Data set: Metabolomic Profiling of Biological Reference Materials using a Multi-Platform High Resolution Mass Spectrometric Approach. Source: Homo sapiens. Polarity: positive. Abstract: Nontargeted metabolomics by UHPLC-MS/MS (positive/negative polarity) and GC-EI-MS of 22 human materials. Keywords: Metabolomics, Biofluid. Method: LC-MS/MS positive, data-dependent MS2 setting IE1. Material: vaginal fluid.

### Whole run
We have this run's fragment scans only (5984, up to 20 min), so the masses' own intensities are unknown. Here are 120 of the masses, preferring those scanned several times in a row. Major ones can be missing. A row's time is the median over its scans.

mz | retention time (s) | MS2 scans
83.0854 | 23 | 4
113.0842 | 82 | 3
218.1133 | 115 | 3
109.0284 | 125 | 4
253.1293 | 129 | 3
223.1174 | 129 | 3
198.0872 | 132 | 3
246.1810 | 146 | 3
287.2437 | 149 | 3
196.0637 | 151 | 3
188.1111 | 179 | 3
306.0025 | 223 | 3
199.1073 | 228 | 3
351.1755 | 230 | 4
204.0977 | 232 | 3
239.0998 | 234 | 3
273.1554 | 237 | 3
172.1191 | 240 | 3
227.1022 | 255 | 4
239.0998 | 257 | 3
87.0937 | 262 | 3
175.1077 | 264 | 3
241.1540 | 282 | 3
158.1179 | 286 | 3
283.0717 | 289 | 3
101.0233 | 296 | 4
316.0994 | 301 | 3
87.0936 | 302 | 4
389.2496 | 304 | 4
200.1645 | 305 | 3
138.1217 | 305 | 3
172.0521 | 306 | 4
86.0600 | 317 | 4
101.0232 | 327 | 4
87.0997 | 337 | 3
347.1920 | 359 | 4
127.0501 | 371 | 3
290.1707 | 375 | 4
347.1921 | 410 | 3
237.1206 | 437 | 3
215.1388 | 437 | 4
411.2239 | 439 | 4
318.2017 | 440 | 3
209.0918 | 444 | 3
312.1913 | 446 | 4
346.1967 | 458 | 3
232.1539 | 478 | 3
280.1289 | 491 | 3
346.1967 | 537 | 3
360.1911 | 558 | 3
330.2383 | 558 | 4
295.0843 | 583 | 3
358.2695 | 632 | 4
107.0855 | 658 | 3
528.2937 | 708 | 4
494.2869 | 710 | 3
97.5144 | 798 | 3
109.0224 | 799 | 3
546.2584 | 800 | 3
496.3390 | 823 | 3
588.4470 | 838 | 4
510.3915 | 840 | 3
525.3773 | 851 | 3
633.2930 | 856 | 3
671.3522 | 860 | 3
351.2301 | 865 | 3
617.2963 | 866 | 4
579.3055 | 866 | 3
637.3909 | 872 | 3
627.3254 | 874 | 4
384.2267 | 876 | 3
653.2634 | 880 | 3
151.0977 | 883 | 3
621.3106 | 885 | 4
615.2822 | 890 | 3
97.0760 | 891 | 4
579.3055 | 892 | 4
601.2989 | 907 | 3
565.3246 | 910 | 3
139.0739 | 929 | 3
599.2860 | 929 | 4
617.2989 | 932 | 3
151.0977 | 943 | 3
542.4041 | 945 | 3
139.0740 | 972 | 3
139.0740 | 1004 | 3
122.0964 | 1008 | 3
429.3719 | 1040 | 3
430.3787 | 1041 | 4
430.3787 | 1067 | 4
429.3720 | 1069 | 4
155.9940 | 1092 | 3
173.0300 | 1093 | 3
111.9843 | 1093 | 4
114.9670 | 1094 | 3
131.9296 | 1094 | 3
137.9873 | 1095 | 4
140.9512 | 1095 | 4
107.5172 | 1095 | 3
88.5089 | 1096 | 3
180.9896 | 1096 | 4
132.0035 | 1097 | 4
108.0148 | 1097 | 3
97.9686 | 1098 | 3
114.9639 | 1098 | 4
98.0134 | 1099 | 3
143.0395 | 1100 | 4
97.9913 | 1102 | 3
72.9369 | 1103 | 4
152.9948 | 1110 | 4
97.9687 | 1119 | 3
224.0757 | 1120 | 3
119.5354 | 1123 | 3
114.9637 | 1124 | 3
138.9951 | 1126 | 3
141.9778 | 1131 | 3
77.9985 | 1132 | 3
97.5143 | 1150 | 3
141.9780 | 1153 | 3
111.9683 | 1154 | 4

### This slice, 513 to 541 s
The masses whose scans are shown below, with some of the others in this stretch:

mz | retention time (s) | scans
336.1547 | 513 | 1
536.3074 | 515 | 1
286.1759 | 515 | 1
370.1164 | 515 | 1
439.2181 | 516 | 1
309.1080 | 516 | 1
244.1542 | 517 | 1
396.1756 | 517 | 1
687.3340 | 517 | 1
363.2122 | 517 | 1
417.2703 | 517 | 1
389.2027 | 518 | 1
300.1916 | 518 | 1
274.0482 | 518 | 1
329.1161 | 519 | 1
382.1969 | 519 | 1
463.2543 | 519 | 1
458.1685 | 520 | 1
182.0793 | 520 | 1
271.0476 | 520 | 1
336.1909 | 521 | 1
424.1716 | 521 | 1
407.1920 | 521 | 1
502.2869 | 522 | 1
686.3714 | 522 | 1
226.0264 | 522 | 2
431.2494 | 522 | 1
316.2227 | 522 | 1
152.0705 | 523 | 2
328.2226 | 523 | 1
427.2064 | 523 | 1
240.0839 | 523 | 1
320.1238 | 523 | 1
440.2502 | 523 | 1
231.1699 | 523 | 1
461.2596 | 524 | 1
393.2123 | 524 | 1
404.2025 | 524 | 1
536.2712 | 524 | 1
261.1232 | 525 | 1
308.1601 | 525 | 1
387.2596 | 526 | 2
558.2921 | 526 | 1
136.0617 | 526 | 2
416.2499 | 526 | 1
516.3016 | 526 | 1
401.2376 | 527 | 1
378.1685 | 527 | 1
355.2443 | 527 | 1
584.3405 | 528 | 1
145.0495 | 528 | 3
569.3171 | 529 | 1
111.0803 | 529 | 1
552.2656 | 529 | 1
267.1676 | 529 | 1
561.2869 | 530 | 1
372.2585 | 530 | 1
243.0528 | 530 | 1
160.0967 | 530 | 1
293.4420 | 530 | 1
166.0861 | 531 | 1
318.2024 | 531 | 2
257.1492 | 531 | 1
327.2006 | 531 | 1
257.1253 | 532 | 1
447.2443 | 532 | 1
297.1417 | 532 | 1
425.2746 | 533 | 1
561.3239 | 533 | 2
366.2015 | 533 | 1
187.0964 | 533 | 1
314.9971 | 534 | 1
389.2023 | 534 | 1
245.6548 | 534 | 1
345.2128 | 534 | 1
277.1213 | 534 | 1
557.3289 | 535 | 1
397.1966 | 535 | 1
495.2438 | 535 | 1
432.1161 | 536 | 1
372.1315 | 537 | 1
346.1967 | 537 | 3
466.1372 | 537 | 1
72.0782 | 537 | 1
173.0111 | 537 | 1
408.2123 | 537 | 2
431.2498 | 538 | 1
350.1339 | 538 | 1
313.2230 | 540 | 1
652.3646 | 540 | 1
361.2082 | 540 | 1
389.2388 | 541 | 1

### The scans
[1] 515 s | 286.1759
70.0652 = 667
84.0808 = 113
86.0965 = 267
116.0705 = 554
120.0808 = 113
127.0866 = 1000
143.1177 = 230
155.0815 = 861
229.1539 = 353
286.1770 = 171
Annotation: Ion C13H24N3O4+, likely [M+H]+ of C13H23N3O4; structure open. (p = 0.96). Likely class: Polypeptides.
Fragment ions:
286.1770: C13H24N3O4+ (precursor)
229.1539: C11H21N2O3+ (C2H3NO lost)
155.0815: C7H11N2O2+
143.1177: C7H15N2O+
127.0866: C6H11N2O+
120.0808: C8H10N+
116.0705: C5H10NO2+
86.0965: C5H12N+
84.0808: C5H10N+
70.0652: C4H8N+

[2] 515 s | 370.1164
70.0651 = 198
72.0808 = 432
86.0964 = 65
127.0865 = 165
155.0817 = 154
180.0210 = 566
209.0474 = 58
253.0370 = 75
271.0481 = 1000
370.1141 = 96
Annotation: Ion formula probably C16H21ClN3O5+. (p = 0.59).
Fragment ions:
370.1141: C16H21ClN3O5+ (precursor)
271.0481: C11H12ClN2O4+ (C5H9NO lost)
253.0370: C11H10ClN2O3+
209.0474: C10H10ClN2O+
180.0210: C9H7ClNO+
155.0817: C7H11N2O2+
127.0865: C6H11N2O+
86.0964: C5H12N+
72.0808: C4H10N+
70.0651: C4H8N+

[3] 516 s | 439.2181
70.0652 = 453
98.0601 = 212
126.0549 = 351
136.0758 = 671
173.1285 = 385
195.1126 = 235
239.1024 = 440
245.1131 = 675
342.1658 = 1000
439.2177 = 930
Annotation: Ion C20H31N4O7+, likely [M+H]+ of C20H30N4O7; structure open. (p = 0.82). Likely class: Polypeptides.
Fragment ions:
439.2177: C20H31N4O7+ (precursor)
342.1658: C15H24N3O6+ (C5H7NO lost)
245.1131: C10H17N2O5+
239.1024: C11H15N2O4+
195.1126: C10H15N2O2+
173.1285: C8H17N2O2+
136.0758: C8H10NO+
126.0549: C6H8NO2+
98.0601: C5H8NO+
70.0652: C4H8N+
Candidates for C20H30N4O7 [M+H]+, with the chance of each:
O=C(O)CCC(NC(=O)C1CCCN1C(=O)C1CCCN1C(=O)C1CCCN1)C(=O)O (in silico) (0.09)
O=C(O)CCC(NC(=O)C1CCCN1C(=O)C1CCCN1)C(=O)N1CCCC1C(=O)O (in silico) (0.03)
other (0.88)

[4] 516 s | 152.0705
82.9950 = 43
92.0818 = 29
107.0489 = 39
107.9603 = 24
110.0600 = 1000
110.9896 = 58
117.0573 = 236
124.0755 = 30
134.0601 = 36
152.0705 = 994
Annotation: Ion formula C8H10NO2+; adduct and structure open. (p = 1.00).
Fragment ions:
152.0705: C8H10NO2+ (precursor)
117.0573: C8H7N+•
110.0600: C6H8NO+ (C2H2O lost)

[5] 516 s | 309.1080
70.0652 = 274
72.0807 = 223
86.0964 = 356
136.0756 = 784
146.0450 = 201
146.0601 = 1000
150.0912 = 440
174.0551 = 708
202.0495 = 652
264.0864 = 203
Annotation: Ion C14H17N2O6+, likely [M+H]+ of C14H16N2O6; structure open. (p = 0.83).
Fragment ions:
264.0864: C13H14NO5+ (CH3NO lost)
202.0495: C11H8NO3+
174.0551: C10H8NO2+
150.0912: C9H12NO+
146.0601: C9H8NO+
146.0450: C5H8NO4+
136.0756: C8H10NO+
86.0964: C5H12N+
72.0807: C4H10N+
70.0652: C4H8N+

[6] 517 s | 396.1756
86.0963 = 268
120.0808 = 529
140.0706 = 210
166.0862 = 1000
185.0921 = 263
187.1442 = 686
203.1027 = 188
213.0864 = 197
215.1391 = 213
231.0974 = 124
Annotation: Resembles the [M+H]+ spectrum of Glu-Val-Phe (CC(C)C(NC(=O)C(N)CCC(=O)O)C(=O)NC(Cc1ccccc1)C(=O)O, m/z 394.1973); the precursor differs by +O -CH2. That gives C18H25N3O7 ([M+H]+). The link is tentative.
Fragment ions:
231.0974: C9H15N2O5+
213.0864: C9H13N2O4+
203.1027: C8H15N2O4+
187.1442: C9H19N2O2+
185.0921: C8H13N2O3+
166.0862: C9H12NO2+
140.0706: C7H10NO2+
120.0808: C8H10N+
86.0963: C5H12N+

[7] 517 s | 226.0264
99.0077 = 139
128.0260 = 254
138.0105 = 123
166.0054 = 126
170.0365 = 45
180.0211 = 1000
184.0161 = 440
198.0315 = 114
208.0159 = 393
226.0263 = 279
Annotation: Ion formula C10H9ClNO3+; adduct and structure open. (p = 0.99).
Fragment ions:
226.0263: C10H9ClNO3+ (precursor)
208.0159: C10H7ClNO2+ (H2O lost)
198.0315: C9H9ClNO2+ (CO lost)
184.0161: C8H7ClNO2+ (C2H2O lost)
180.0211: C9H7ClNO+ (CH2O2 lost)
170.0365: C8H9ClNO+ (C2O2 lost)
166.0054: C8H5ClNO+ (C2H4O2 lost)
138.0105: C7H5ClN+ (C3H4O3 lost)
128.0260: C6H7ClN+ (C4H2O3 lost)
99.0077: C4H3O3+

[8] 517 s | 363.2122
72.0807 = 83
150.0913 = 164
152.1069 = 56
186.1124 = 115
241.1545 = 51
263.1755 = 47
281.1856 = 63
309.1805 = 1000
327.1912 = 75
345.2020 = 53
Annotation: Ion C16H31N2O7+, likely [M+H]+ of C16H30N2O7; structure open. (p = 0.75).
Fragment ions:
345.2020: C16H29N2O6+ (H2O lost)
327.1912: C16H27N2O5+ (2 H2O lost)
309.1805: C16H25N2O4+ (3 H2O lost)
281.1856: C15H25N2O3+
263.1755: C15H23N2O2+
241.1545: C12H21N2O3+
186.1124: C9H16NO3+
152.1069: C9H14NO+
150.0913: C9H12NO+
72.0807: C4H10N+

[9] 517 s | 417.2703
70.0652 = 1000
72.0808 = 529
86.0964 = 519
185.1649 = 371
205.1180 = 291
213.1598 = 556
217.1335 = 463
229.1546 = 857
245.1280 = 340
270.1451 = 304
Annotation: Ion C19H37N4O6+, likely [M+H]+ of C19H36N4O6; structure open. (p = 0.81).
Fragment ions:
270.1451: C12H20N3O4+
229.1546: C11H21N2O3+
217.1335: C13H17N2O+
213.1598: C11H21N2O2+
205.1180: C8H17N2O4+
185.1649: C10H21N2O+
86.0964: C5H12N+
72.0808: C4H10N+
70.0652: C4H8N+

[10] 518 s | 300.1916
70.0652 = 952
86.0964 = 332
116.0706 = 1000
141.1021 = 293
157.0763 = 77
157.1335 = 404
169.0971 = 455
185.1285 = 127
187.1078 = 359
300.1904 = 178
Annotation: Ion C14H26N3O4+, likely [M+H]+ of C14H25N3O4; structure open. (p = 0.97). Likely class: Carboxylic acids and derivatives.
Fragment ions:
300.1904: C14H26N3O4+ (precursor)
187.1078: C8H15N2O3+
185.1285: C9H17N2O2+
169.0971: C8H13N2O2+
157.1335: C8H17N2O+
157.0763: C10H9N2+
141.1021: C7H13N2O+
116.0706: C5H10NO2+
86.0964: C5H12N+
70.0652: C4H8N+
Candidates for C14H25N3O4 [M+H]+, with the chance of each:
Ala-Ile-Pro, CCC(C)C(NC(=O)C(C)N)C(=O)N1CCCC1C(=O)O (0.21)
Ala-Leu-Pro, CC(C)CC(NC(=O)C(C)N)C(=O)N1CCCC1C(=O)O (0.07)
other (0.72)

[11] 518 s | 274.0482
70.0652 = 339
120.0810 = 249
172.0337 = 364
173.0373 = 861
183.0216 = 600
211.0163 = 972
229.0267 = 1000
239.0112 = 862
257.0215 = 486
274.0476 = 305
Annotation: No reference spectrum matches. No confident formula. Mass differences fit NH3 to 257.0215, H2O + NH3 to 239.0112, CH3NO to 229.0267. Fragments with one fitting formula: 120.0810 C8H10N+, 70.0652 C4H8N+. Possible markers: 120.0810 (phenylalanine immonium), 70.0652 (proline immonium).

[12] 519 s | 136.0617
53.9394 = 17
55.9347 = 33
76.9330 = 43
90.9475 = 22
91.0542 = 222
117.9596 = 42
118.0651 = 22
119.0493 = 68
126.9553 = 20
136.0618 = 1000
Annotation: Ion formula probably C5H6N5+. This spectrum alone may not be enough to confirm it.

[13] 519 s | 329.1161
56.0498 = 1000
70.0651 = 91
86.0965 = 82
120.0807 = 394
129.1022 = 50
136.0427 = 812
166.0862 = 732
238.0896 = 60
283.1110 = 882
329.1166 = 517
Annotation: Ion C14H21N2O5S+, likely [M+H]+ of C14H20N2O5S; structure open. (p = 1.00). Likely class: Carboxylic acids and derivatives.
Fragment ions:
329.1166: C14H21N2O5S+ (precursor)
283.1110: C13H19N2O3S+ (CH2O2 lost)
238.0896: C12H16NO2S+ (C2H5NO3 lost)
166.0862: C9H12NO2+
136.0427: C4H10NO2S+
129.1022: C6H13N2O+
120.0807: C8H10N+
86.0965: C5H12N+
70.0651: C4H8N+
56.0498: C3H6N+
Candidates for C14H20N2O5S [M+H]+, with the chance of each:
CS(=O)(=O)CCC(N)C(=O)NC(Cc1ccccc1)C(=O)O (in silico) (0.19)
other (0.81)

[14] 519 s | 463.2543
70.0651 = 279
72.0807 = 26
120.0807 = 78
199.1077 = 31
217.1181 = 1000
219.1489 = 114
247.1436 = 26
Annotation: Ion formula C23H35N4O6+; adduct and structure open. (p = 0.99).
Fragment ions:
219.1489: C13H19N2O+
217.1181: C9H17N2O4+
120.0807: C8H10N+
70.0651: C4H8N+

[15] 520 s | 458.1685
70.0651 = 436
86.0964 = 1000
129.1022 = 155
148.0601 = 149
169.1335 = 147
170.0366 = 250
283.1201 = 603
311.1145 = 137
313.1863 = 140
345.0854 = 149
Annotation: Ion formula probably C20H29ClN3O7+. (p = 0.61).
Fragment ions:
345.0854: C14H18ClN2O6+
311.1145: C15H20ClN2O3+
283.1201: C14H20ClN2O2+
170.0366: C8H9ClNO+
169.1335: C9H17N2O+
148.0601: C5H10NO4+
129.1022: C6H13N2O+
86.0964: C5H12N+
70.0651: C4H8N+

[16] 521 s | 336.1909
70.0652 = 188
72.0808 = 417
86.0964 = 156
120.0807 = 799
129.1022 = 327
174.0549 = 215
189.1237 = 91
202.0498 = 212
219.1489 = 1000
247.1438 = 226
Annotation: Ion C17H26N3O4+, likely [M+H]+ of C17H25N3O4; structure open. (p = 0.96).
Fragment ions:
247.1438: C14H19N2O2+ (C3H7NO2 lost)
219.1489: C13H19N2O+
189.1237: C8H17N2O3+
174.0549: C10H8NO2+
129.1022: C6H13N2O+
120.0807: C8H10N+
86.0964: C5H12N+
72.0808: C4H10N+
70.0652: C4H8N+
Candidates for C17H25N3O4 [M+H]+, with the chance of each:
Phe-Val-Ala, CC(NC(=O)C(NC(=O)C(N)Cc1ccccc1)C(C)C)C(=O)O (0.45)
Phe-Ala-Val, CC(NC(=O)C(N)Cc1ccccc1)C(=O)NC(C(=O)O)C(C)C (0.08)
other (0.47)

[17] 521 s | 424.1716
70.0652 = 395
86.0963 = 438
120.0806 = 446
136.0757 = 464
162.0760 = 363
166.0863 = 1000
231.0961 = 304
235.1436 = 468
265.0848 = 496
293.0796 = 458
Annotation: Ion C19H26N3O8+, likely [M+H]+ of C19H25N3O8; structure open. (p = 0.75).
Fragment ions:
293.0796: C16H11N3O3+•
235.1436: C13H19N2O2+
166.0863: C9H12NO2+
162.0760: C6H12NO4+
136.0757: C8H10NO+
120.0806: C8H10N+
86.0963: C5H12N+
70.0652: C4H8N+
Candidates for C19H25N3O8 [M+H]+, with the chance of each:
Glu-Glu-Phe, NC(CCC(=O)O)C(=O)NC(CCC(=O)O)C(=O)NC(Cc1ccccc1)C(=O)O (0.34)
NC(CCC(=O)O)C(=O)NC(CCC(=O)NC(Cc1ccccc1)C(=O)O)C(=O)O (0.05)
other (0.61)

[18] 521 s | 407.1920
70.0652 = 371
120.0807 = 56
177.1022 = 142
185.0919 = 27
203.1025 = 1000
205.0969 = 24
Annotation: Ion C19H27N4O6+, likely [M+H]+ of C19H26N4O6; structure open. (p = 1.00). Likely class: Polypeptides.
Fragment ions:
203.1025: C8H15N2O4+
177.1022: C10H13N2O+
120.0807: C8H10N+
70.0652: C4H8N+
Candidates for C19H26N4O6 [M+H]+, with the chance of each:
NCC(=O)NC(Cc1ccccc1)C(=O)N1CCCC1C(=O)NC(CO)C(=O)O (in silico) (0.22)
other (0.78)

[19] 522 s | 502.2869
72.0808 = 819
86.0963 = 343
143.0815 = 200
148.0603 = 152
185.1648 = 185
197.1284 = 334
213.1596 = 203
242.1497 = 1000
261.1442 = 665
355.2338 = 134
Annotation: Ion formula probably C22H40N5O8+. (p = 0.66).
Fragment ions:
261.1442: C11H21N2O5+
242.1497: C11H20N3O3+
213.1596: C11H21N2O2+
197.1284: C10H17N2O2+
185.1648: C10H21N2O+
148.0603: C5H10NO4+
143.0815: C6H11N2O2+
86.0963: C5H12N+
72.0808: C4H10N+

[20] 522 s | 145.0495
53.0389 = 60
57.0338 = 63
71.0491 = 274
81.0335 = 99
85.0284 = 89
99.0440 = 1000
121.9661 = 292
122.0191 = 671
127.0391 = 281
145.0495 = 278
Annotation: Ion formula C6H9O4+; adduct and structure open. (p = 1.00).
Fragment ions:
145.0495: C6H9O4+ (precursor)
127.0391: C6H7O3+ (H2O lost)
99.0440: C5H7O2+ (CH2O2 lost)
85.0284: C4H5O2+ (C2H4O2 lost)
81.0335: C5H5O+ (CH2O2 + H2O lost)
71.0491: C4H7O+ (C2H2O3 lost)
57.0338: C3H5O+ (C3H4O3 lost)
53.0389: C4H5+ (C2H4O4 lost)

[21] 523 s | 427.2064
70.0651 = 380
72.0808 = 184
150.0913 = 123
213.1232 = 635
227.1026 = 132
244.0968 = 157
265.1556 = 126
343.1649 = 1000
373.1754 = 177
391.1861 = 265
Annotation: Ion formula probably C20H31N2O8+. (p = 0.58).
Fragment ions:
391.1861: C20H27N2O6+ (2 H2O lost)
373.1754: C20H25N2O5+ (3 H2O lost)
343.1649: C19H23N2O4+
265.1556: C14H21N2O3+
227.1026: C10H15N2O4+
213.1232: C10H17N2O3+
150.0913: C9H12NO+
72.0808: C4H10N+
70.0651: C4H8N+

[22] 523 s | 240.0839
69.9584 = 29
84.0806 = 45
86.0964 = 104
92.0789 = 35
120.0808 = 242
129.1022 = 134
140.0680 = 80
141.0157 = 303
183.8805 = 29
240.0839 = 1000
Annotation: Ion formula probably C9H15NNaO5+. (p = 0.70).
Fragment ions:
240.0839: C9H15NNaO5+ (precursor)
141.0157: C4H6NaO4+ (C5H9NO lost)
140.0680: C5H11NNaO2+
120.0808: C8H10N+
86.0964: C5H12N+
84.0806: C5H10N+

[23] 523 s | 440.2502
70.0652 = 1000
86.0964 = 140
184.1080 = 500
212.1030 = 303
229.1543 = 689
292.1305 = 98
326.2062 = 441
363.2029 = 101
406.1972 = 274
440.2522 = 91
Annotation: Ion formula probably C20H34N5O6+. A better scan would help confirm this. (p = 0.68).
Fragment ions:
440.2522: C20H34N5O6+ (precursor)
363.2029: C18H27N4O4+ (C2H7NO2 lost)
326.2062: C16H28N3O4+
229.1543: C11H21N2O3+
212.1030: C9H14N3O3+
184.1080: C8H14N3O2+
86.0964: C5H12N+
70.0652: C4H8N+

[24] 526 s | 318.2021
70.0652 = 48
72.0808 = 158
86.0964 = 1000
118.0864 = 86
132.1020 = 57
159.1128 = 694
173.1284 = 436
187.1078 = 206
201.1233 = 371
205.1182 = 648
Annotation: Ion C14H28N3O5+, likely [M+H]+ of C14H27N3O5; structure open. (p = 0.98).
Fragment ions:
205.1182: C8H17N2O4+
201.1233: C9H17N2O3+
187.1078: C8H15N2O3+
173.1284: C8H17N2O2+
159.1128: C7H15N2O2+
132.1020: C6H14NO2+
118.0864: C5H12NO2+
86.0964: C5H12N+
72.0808: C4H10N+
70.0652: C4H8N+

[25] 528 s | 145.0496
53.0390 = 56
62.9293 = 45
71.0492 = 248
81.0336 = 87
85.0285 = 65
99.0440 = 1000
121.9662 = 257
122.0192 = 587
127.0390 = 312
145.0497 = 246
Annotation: Ion formula C6H9O4+; adduct and structure open. (p = 1.00).
Fragment ions:
145.0497: C6H9O4+ (precursor)
127.0390: C6H7O3+ (H2O lost)
99.0440: C5H7O2+ (CH2O2 lost)
85.0285: C4H5O2+ (C2H4O2 lost)
81.0336: C5H5O+ (CH2O2 + H2O lost)
71.0492: C4H7O+ (C2H2O3 lost)
53.0390: C4H5+ (C2H4O4 lost)

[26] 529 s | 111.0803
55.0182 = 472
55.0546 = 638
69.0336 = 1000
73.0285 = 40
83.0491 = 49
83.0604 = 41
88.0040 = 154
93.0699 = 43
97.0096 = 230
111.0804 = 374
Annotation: Ion formula probably C7H11O+. (p = 0.86).
Fragment ions:
111.0804: C7H11O+ (precursor)
93.0699: C7H9+ (H2O lost)
83.0491: C5H7O+ (C2H4 lost)
69.0336: C4H5O+ (C3H6 lost)
55.0546: C4H7+ (C3H4O lost)
55.0182: C3H3O+ (C4H8 lost)

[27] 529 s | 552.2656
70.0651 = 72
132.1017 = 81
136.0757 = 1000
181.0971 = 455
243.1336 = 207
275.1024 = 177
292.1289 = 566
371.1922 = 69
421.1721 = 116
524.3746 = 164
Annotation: Ion C25H38N5O9+, likely [M+H]+ of C25H37N5O9; structure open. (p = 0.97). Likely class: Polypeptides.
Fragment ions:
421.1721: C19H25N4O7+
371.1922: C16H27N4O6+
292.1289: C14H18N3O4+
275.1024: C14H15N2O4+
243.1336: C11H19N2O4+
181.0971: C9H13N2O2+
136.0757: C8H10NO+
132.1017: C6H14NO2+
70.0651: C4H8N+

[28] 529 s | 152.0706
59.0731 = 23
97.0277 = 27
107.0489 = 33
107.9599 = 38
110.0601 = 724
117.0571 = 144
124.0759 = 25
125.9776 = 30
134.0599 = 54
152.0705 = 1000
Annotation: Ion formula C8H10NO2+; adduct and structure open. (p = 1.00).
Fragment ions:
152.0705: C8H10NO2+ (precursor)
134.0599: C8H8NO+ (H2O lost)
117.0571: C8H7N+•
110.0601: C6H8NO+ (C2H2O lost)
107.0489: C7H7O+ (CH3NO lost)

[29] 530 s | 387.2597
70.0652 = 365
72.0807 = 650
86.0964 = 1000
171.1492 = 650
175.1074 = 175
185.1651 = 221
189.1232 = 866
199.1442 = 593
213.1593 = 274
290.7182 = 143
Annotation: Ion C18H35N4O5+, likely [M+H]+ of C18H34N4O5; structure open. (p = 0.96). Likely class: Polypeptides.
Fragment ions:
213.1593: C11H21N2O2+
199.1442: C10H19N2O2+
189.1232: C8H17N2O3+
185.1651: C10H21N2O+
175.1074: C7H15N2O3+
171.1492: C9H19N2O+
86.0964: C5H12N+
72.0807: C4H10N+
70.0652: C4H8N+

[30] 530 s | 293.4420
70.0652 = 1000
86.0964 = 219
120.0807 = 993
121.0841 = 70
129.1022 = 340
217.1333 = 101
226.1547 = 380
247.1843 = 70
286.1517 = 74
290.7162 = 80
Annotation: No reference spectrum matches. No confident formula. Fragments with one fitting formula: 86.0964 C5H12N+, 70.0652 C4H8N+. Possible markers: 86.0964 (leucine or isoleucine immonium), 70.0652 (proline immonium).

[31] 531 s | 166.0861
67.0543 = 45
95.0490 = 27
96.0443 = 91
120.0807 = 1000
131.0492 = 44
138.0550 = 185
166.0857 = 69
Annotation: [M+H]+ of Phenylalanine (C9H11NO2); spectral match. NC(Cc1ccccc1)C(=O)O.
Fragment ions:
166.0857: C9H12NO2+ (precursor)
131.0492: C9H7O+ (H2O + NH3 lost)
120.0807: C8H10N+ (CH2O2 lost)

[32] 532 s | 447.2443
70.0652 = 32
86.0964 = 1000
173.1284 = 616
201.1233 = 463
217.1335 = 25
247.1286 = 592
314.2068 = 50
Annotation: Ion C19H35N4O8+, likely [M+H]+ of C19H34N4O8; structure open. (p = 1.00).
Fragment ions:
314.2068: C15H28N3O4+
247.1286: C10H19N2O5+
201.1233: C9H17N2O3+
173.1284: C8H17N2O2+
86.0964: C5H12N+

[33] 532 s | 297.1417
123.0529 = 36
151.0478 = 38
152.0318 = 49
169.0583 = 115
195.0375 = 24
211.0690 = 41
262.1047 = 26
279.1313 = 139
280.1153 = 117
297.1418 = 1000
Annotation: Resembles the [M+Na]+ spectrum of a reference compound (CCCC(=O)NC(CCC(N)=O)C(=O)O, m/z 239.1002); the precursor differs by +C3H6O. Formula C12H22N2O5, [M+Na]+. The link is tentative.
Fragment ions:
297.1418: C12H22N2NaO5+ (precursor)
280.1153: C12H19NNaO5+ (NH3 lost)
279.1313: C12H20N2NaO4+ (H2O lost)
169.0583: C5H10N2NaO3+
152.0318: C5H7NNaO3+
151.0478: C5H8N2NaO2+
123.0529: C4H8N2NaO+

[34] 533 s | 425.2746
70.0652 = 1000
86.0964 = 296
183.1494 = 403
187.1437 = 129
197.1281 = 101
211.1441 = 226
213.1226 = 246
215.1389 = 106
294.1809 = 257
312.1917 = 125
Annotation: Ion C21H37N4O5+, likely [M+H]+ of C21H36N4O5; structure open. (p = 0.95). Likely class: Polypeptides.
Fragment ions:
312.1917: C15H26N3O4+
294.1809: C15H24N3O3+
215.1389: C10H19N2O3+
213.1226: C10H17N2O3+
211.1441: C11H19N2O2+
197.1281: C10H17N2O2+
187.1437: C9H19N2O2+
183.1494: C10H19N2O+
86.0964: C5H12N+
70.0652: C4H8N+
Candidates for C21H36N4O5 [M+H]+, with the chance of each:
CCC(C)C(N)C(=O)N1CCCC1C(=O)N1CCCC1C(=O)NC(C(=O)O)C(C)C (in silico) (0.12)
CC(C)CC(N)C(=O)N1CCCC1C(=O)N1CCCC1C(=O)NC(C(=O)O)C(C)C (in silico) (0.06)
other (0.82)

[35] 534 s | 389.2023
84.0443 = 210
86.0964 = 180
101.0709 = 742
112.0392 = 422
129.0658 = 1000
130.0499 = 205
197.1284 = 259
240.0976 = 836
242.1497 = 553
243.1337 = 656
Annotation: Ion C16H29N4O7+, likely [M+H]+ of C16H28N4O7; structure open. (p = 0.98).
Fragment ions:
243.1337: C11H19N2O4+
242.1497: C11H20N3O3+
240.0976: C10H14N3O4+
197.1284: C10H17N2O2+
130.0499: C5H8NO3+
129.0658: C5H9N2O2+
112.0392: C5H6NO2+
101.0709: C4H9N2O+
86.0964: C5H12N+
84.0443: C4H6NO+

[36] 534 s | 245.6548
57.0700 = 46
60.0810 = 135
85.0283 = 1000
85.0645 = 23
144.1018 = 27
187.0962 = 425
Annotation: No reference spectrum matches. No confident formula.

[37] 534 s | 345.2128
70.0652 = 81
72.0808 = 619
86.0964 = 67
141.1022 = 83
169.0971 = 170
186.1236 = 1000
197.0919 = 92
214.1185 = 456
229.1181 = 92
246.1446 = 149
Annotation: Ion C15H29N4O5+, likely [M+H]+ of C15H28N4O5; structure open. (p = 0.87).
Fragment ions:
246.1446: C10H20N3O4+ (C5H9NO lost)
229.1181: C10H17N2O4+
214.1185: C9H16N3O3+
197.0919: C9H13N2O3+
186.1236: C8H16N3O2+
169.0971: C8H13N2O2+
141.1022: C7H13N2O+
86.0964: C5H12N+
72.0808: C4H10N+
70.0652: C4H8N+
Candidates for C15H28N4O5 [M+H]+, with the chance of each:
Val-Asn-Ile, CCC(C)C(NC(=O)C(CC(N)=O)NC(=O)C(N)C(C)C)C(=O)O (0.16)
Val-Asn-Leu, CC(C)CC(NC(=O)C(CC(N)=O)NC(=O)C(N)C(C)C)C(=O)O (0.14)
other (0.70)

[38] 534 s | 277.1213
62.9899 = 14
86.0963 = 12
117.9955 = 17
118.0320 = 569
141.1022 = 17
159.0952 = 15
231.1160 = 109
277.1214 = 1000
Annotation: Ion C11H21N2O4S+, likely [M+H]+ of C11H20N2O4S; structure open. (p = 0.96). Likely class: Carboxylic acids and derivatives.
Fragment ions:
277.1214: C11H21N2O4S+ (precursor)
231.1160: C10H19N2O2S+ (CH2O2 lost)
118.0320: C4H8NOS+

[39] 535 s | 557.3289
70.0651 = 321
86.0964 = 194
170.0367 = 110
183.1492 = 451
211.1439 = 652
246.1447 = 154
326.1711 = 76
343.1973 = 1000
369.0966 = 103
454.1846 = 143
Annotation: Ion C25H45N6O8+, likely [M+H]+ of C25H44N6O8; structure open. (p = 0.99). Likely class: Polypeptides.
Fragment ions:
343.1973: C15H27N4O5+
326.1711: C15H24N3O5+
246.1447: C10H20N3O4+
211.1439: C11H19N2O2+
183.1492: C10H19N2O+
170.0367: C11H6O2+•
86.0964: C5H12N+
70.0651: C4H8N+

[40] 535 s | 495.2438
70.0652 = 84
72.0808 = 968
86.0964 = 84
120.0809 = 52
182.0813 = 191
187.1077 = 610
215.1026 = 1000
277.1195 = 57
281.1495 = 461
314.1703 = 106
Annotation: Ion C23H35N4O8+, likely [M+H]+ of C23H34N4O8; structure open. (p = 0.97). Likely class: Polypeptides.
Fragment ions:
314.1703: C14H24N3O5+
281.1495: C14H21N2O4+
215.1026: C9H15N2O4+
187.1077: C8H15N2O3+
182.0813: C9H12NO3+
120.0809: C8H10N+
86.0964: C5H12N+
72.0808: C4H10N+
70.0652: C4H8N+
Candidates for C23H34N4O8 [M+H]+, with the chance of each:
CC(C)C(NC(=O)C(N)CC(=O)O)C(=O)NC(C(=O)NC(Cc1ccc(O)cc1)C(=O)O)C(C)C (in silico) (0.09)
CCCC(NC(=O)C(N)CC(=O)O)C(=O)NC(C(=O)NC(Cc1ccc(O)cc1)C(=O)O)C(C)C (0.04)
other (0.87)

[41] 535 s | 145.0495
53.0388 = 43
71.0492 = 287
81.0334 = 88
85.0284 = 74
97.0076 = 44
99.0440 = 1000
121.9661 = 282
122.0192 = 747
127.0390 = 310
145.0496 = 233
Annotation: Ion formula C6H9O4+; adduct and structure open. (p = 1.00).
Fragment ions:
145.0496: C6H9O4+ (precursor)
127.0390: C6H7O3+ (H2O lost)
99.0440: C5H7O2+ (CH2O2 lost)
85.0284: C4H5O2+ (C2H4O2 lost)
81.0334: C5H5O+ (CH2O2 + H2O lost)
71.0492: C4H7O+ (C2H2O3 lost)
53.0388: C4H5+ (C2H4O4 lost)

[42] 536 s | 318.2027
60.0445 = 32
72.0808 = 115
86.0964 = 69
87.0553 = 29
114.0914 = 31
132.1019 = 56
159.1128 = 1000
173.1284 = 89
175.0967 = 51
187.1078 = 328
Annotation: Ion C14H28N3O5+, likely [M+H]+ of C14H27N3O5; structure open. (p = 0.98). Likely class: Carboxylic acids and derivatives.
Fragment ions:
187.1078: C8H15N2O3+
175.0967: C8H15O4+
173.1284: C8H17N2O2+
159.1128: C7H15N2O2+
132.1019: C6H14NO2+
86.0964: C5H12N+
72.0808: C4H10N+
Candidates for C14H27N3O5 [M+H]+, with the chance of each:
Ser-Val-Leu, CC(C)CC(NC(=O)C(NC(=O)C(N)CO)C(C)C)C(=O)O (0.15)
Ser-Val-Ile, CCC(C)C(NC(=O)C(NC(=O)C(N)CO)C(C)C)C(=O)O (0.12)
other (0.73)

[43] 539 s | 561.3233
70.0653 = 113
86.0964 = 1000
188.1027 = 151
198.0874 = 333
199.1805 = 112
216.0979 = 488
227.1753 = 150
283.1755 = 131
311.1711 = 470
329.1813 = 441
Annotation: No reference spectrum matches. No confident formula. Fragments with one fitting formula: 86.0964 C5H12N+, 70.0653 C4H8N+. Possible markers: 86.0964 (leucine or isoleucine immonium).

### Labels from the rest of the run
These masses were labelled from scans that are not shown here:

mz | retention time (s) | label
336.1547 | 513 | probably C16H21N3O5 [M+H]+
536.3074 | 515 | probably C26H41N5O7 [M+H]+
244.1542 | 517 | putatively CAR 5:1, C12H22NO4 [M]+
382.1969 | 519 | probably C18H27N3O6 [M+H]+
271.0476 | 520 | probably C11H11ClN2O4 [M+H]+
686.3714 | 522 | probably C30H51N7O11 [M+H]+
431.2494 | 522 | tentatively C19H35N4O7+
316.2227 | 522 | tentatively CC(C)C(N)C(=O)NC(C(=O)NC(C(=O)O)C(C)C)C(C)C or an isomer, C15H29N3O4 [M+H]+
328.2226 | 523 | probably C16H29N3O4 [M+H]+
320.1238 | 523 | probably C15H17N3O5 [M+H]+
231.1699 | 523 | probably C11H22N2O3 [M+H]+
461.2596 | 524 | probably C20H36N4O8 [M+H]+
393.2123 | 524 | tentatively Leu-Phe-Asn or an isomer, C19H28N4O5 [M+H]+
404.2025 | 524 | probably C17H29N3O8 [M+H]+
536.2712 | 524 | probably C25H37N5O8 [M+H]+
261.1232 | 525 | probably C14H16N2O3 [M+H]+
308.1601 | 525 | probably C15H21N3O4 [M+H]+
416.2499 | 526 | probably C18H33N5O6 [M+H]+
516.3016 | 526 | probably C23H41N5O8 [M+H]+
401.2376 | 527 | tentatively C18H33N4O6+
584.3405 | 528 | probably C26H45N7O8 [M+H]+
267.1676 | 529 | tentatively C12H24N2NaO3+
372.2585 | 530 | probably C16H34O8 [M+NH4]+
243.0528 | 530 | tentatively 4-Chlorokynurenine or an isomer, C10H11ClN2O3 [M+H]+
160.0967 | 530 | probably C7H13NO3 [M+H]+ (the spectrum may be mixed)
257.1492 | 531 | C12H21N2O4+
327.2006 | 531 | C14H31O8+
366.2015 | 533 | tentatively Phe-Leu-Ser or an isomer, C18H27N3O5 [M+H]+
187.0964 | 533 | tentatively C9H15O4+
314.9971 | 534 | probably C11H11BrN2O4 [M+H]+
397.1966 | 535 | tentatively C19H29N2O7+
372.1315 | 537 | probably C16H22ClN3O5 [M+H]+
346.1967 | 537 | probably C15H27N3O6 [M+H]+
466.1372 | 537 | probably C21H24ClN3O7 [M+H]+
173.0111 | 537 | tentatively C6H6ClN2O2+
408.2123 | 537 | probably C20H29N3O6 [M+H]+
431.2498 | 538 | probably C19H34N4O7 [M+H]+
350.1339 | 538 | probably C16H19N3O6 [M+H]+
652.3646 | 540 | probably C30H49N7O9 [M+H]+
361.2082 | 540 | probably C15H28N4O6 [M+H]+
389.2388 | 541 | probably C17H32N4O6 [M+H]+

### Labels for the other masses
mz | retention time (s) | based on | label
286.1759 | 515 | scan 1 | probably C13H23N3O4 [M+H]+
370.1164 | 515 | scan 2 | tentatively C16H21ClN3O5+
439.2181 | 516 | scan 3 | probably C20H30N4O7 [M+H]+
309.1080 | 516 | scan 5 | probably C14H16N2O6 [M+H]+
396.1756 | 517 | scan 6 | probably C18H25N3O7 [M+H]+
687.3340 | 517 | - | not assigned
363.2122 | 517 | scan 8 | probably C16H30N2O7 [M+H]+
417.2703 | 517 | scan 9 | probably C19H36N4O6 [M+H]+
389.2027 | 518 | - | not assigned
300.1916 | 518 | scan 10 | probably C14H25N3O4 [M+H]+
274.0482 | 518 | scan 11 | not assigned
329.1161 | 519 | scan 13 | probably C14H20N2O5S [M+H]+
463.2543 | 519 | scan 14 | C23H35N4O6+
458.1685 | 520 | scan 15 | tentatively C20H29ClN3O7+
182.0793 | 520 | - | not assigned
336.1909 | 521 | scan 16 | probably C17H25N3O4 [M+H]+
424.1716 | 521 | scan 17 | probably C19H25N3O8 [M+H]+
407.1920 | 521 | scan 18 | probably C19H26N4O6 [M+H]+
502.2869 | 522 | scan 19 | tentatively C22H40N5O8+
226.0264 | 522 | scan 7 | C10H9ClNO3+
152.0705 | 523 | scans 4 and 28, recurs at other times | C8H10NO2+ (perhaps background, or a peak's tail)
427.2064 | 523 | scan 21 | tentatively C20H31N2O8+
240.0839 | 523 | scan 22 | tentatively C9H15NNaO5+
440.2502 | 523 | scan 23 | tentatively C20H34N5O6+
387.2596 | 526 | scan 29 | probably C18H34N4O5 [M+H]+
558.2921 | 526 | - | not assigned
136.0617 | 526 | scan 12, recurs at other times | tentatively C5H6N5+ (perhaps background, or a peak's tail)
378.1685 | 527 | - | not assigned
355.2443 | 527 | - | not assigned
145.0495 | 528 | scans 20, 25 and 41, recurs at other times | C6H9O4+ (perhaps background, or a peak's tail)
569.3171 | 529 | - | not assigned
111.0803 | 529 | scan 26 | tentatively C7H11O+
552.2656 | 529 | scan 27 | probably C25H37N5O9 [M+H]+
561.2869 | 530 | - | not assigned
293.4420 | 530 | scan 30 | not assigned
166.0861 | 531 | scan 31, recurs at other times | putatively Phenylalanine, C9H11NO2 [M+H]+ (perhaps background, or a peak's tail)
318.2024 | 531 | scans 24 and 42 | probably C14H27N3O5 [M+H]+
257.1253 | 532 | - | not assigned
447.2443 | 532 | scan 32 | probably C19H34N4O8 [M+H]+
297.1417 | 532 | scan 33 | probably C12H22N2O5 [M+Na]+
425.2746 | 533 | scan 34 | probably C21H36N4O5 [M+H]+
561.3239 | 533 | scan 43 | not assigned
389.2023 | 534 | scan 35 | probably C16H28N4O7 [M+H]+
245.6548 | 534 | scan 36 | not assigned
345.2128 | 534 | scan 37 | probably C15H28N4O5 [M+H]+
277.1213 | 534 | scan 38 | probably C11H20N2O4S [M+H]+
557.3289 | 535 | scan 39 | probably C25H44N6O8 [M+H]+
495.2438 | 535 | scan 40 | probably C23H34N4O8 [M+H]+
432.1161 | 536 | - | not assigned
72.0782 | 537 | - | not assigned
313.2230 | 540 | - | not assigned